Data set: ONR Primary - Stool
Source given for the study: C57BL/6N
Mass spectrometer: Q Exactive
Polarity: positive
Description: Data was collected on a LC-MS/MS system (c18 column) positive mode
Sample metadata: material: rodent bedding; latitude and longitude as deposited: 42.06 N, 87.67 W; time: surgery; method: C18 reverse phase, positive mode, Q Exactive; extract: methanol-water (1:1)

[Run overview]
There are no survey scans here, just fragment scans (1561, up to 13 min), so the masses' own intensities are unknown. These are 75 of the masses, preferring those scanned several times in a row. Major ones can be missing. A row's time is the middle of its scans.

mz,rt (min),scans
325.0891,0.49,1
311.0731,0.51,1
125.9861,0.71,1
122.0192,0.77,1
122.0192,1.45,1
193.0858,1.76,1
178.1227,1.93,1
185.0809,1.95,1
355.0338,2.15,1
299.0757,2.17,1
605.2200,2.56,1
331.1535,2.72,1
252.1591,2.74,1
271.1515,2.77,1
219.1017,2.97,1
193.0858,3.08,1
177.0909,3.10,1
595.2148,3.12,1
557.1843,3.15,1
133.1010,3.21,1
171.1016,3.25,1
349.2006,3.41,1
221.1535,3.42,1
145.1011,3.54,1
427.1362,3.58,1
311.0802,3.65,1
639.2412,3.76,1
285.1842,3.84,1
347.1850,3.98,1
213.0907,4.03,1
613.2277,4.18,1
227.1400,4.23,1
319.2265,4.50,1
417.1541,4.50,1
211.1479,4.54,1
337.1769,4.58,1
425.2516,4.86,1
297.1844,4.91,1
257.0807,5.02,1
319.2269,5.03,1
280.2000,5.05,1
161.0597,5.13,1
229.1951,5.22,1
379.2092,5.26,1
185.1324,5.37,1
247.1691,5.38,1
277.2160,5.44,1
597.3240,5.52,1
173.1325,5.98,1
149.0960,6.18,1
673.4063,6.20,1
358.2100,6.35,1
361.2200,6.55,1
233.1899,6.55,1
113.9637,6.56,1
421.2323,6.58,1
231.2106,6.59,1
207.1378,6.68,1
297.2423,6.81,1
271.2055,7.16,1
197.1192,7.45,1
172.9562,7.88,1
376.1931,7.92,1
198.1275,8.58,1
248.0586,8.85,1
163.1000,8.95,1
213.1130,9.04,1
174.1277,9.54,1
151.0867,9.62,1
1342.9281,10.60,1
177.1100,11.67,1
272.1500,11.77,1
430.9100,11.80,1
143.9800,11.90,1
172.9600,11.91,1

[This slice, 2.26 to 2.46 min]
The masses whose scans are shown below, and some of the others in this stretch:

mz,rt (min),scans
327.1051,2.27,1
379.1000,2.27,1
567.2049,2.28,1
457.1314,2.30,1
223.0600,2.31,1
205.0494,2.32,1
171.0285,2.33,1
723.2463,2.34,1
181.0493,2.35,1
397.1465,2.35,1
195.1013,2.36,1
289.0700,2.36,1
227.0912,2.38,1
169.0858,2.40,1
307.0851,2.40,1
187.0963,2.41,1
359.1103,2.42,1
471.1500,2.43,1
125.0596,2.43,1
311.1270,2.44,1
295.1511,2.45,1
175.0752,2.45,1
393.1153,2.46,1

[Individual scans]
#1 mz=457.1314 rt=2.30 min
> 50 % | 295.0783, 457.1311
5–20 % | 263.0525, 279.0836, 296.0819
Likely formula C18H26O12 ([M+Na]+, ion C18H26NaO12+). Likely class: Prenol lipids.
Chance of each structure for C18H26O12 [M+Na]+: COC(=O)CC1C(C(=O)OC)=COC(OC2OC(CO)C(O)C(O)C2O)C1=CCO: 40%; not listed: 60%

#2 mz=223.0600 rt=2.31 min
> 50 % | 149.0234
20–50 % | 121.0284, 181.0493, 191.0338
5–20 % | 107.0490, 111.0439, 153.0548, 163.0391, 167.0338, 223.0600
The ion is C11H11O5+.

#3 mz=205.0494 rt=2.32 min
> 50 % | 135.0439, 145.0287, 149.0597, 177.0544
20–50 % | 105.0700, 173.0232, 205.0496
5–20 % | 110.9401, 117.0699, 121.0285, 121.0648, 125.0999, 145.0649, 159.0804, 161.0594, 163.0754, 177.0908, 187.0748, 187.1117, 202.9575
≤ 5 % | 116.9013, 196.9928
The ion is C11H9O4+.

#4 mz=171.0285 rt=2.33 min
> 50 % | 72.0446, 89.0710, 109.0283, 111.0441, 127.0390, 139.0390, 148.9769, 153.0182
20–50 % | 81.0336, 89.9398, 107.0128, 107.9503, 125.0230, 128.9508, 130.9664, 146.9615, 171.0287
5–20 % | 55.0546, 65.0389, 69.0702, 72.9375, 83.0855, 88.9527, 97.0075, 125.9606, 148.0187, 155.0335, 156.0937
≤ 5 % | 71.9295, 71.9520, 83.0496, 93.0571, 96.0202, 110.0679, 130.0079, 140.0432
Neutral losses: H2O to 153.0182, CO2 to 127.0390, CH2O2 to 125.0230, CH2O2 + H2O to 107.0128. Likely formula C7H6O5 ([M+H]+, ion C7H7O5+).

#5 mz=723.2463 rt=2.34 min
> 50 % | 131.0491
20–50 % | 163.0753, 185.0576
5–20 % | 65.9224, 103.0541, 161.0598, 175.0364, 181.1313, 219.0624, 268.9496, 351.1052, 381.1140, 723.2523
Likely formula C32H44O17 ([M+Na]+, ion C32H44NaO17+).

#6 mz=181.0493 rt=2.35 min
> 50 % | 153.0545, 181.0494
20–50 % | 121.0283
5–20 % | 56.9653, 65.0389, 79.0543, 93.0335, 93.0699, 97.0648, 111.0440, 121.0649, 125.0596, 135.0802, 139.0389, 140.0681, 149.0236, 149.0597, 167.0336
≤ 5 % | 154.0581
The ion is C9H9O4+.

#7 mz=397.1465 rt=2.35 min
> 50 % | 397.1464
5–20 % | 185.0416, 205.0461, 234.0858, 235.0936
Neutral losses: C6H10O5 to 235.0936. Likely formula C17H26O9 ([M+Na]+, ion C17H26NaO9+).
Chance of each structure for C17H26O9 [M+Na]+: Dihydrosyringin, COc1cc(CCCO)cc(OC)c1OC1OC(CO)C(O)C(O)C1O: 21%; COc1cc(CCCO)cc(CO)c1OC1OC(CO)C(O)C(O)C1O: 6%; not listed: 73%

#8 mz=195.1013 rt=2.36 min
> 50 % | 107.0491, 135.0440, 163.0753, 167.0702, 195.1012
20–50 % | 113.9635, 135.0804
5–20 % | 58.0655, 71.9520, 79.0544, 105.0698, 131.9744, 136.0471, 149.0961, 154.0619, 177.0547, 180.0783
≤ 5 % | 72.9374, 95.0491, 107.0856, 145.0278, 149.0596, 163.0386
Neutral losses: C2H4 to 167.0702, CH4O to 163.0753, C2H4O2 to 135.0804. Likely formula C11H14O3 ([M+H]+, ion C11H15O3+).
Chance of each structure for C11H14O3 [M+H]+: 2,6-Dimethoxy-4-(1-propenyl)phenol, CC=Cc1cc(OC)c(O)c(OC)c1: 46%; COc1cc2c(c(OC)c1O)CCC2: 7%; 2,4-dimethoxy-6-[(E)-prop-1-enyl]phenol, CC=Cc1cc(OC)cc(OC)c1O: 3%; not listed: 44%

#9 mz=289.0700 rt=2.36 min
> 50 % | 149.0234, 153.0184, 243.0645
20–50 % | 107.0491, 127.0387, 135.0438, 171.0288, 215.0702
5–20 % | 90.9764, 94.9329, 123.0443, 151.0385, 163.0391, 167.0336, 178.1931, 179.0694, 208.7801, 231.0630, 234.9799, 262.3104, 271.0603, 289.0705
Tentative: Dihydrokaempferol (C15H12O6, [M+H]+), O=C1c2c(O)cc(O)cc2OC(c2ccc(O)cc2)C1O, or a close isomer. (Phenylpropanoids and polyketides / Flavonoids)

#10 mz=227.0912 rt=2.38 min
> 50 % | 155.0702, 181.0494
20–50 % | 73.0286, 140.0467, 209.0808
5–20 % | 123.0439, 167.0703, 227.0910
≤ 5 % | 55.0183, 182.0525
Neutral losses: H2O to 209.0808, C2H6O to 181.0494. [M+H]+ of C11H14O5, probably COc1cc(C(=O)CCO)cc(OC)c1O. Likely class: Organooxygen compounds.
Chance of each structure for C11H14O5 [M+H]+: COc1cc(C(=O)CCO)cc(OC)c1O: 73%; not listed: 27%

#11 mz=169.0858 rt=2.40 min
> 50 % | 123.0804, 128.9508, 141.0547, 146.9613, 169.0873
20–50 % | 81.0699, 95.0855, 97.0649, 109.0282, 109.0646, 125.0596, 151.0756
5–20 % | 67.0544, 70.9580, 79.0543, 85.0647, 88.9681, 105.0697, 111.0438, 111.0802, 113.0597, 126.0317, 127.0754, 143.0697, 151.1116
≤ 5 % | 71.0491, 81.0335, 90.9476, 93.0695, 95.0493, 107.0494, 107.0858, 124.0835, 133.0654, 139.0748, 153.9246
Neutral losses: C2H4 to 141.0547, CH2O2 to 123.0804, C2H4O2 to 109.0646, C2H2O3 to 95.0855. The ion is C9H13O3+.

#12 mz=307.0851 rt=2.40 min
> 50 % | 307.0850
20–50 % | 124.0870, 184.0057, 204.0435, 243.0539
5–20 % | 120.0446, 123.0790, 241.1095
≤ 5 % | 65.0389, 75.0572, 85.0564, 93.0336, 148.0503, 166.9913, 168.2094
[M+H]+ of C13H14N4O3S, probably Cc1cc(C)nc(NS(=O)(=O)c2ccc(NC=O)cc2)n1. Likely class: Benzene and substituted derivatives.
Chance of each structure for C13H14N4O3S [M+H]+: Cc1cc(C)nc(NS(=O)(=O)c2ccc(NC=O)cc2)n1: 70%; not listed: 30%

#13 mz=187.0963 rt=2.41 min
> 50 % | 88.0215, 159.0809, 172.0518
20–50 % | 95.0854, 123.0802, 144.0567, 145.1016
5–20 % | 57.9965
Neutral losses: CH2O2 + H2O to 123.0802. Ion formula probably C9H15O4+. This scan alone may not settle the call.

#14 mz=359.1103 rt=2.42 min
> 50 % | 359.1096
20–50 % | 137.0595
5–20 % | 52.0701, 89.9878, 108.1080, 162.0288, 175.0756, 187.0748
Ion formula probably C17H20NaO7+. This scan alone may not settle the call.

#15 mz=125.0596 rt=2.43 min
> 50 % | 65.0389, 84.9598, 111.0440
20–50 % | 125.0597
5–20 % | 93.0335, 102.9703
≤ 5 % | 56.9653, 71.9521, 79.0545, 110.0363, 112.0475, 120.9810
Neutral losses: CH4O to 93.0335, C2H4O2 to 65.0389. Likely Guaiacol, COc1ccccc1O or a close isomer (C7H8O2, [M+H]+). Likely class: Phenols.
Chance of each structure for C7H8O2 [M+H]+: Guaiacol, COc1ccccc1O: 42%; methyl cyclopenta-1,4-diene-1-carboxylate, COC(=O)C1=CCC=C1: 6%; not listed: 52%

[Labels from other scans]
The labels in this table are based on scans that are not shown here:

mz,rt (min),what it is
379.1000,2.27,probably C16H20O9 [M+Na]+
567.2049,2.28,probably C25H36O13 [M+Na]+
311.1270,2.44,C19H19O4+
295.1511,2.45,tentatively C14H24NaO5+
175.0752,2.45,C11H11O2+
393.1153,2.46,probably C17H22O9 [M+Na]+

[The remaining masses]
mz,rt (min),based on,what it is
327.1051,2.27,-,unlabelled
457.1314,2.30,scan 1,probably C18H26O12 [M+Na]+
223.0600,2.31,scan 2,C11H11O5+
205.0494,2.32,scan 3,C11H9O4+
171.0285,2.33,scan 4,probably C7H6O5 [M+H]+
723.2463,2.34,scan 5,probably C32H44O17 [M+Na]+
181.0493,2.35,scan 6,C9H9O4+
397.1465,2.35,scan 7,probably C17H26O9 [M+Na]+
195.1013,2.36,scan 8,probably C11H14O3 [M+H]+
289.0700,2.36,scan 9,"tentatively Dihydrokaempferol or an isomer, C15H12O6 [M+H]+"
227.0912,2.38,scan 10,"likely COc1cc(C(=O)CCO)cc(OC)c1O, C11H14O5 [M+H]+"
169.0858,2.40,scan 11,C9H13O3+
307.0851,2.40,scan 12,"likely Cc1cc(C)nc(NS(=O)(=O)c2ccc(NC=O)cc2)n1, C13H14N4O3S [M+H]+"
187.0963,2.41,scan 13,tentatively C9H15O4+
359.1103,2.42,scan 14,tentatively C17H20NaO7+
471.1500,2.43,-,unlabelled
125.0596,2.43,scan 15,"likely Guaiacol or an isomer, C7H8O2 [M+H]+"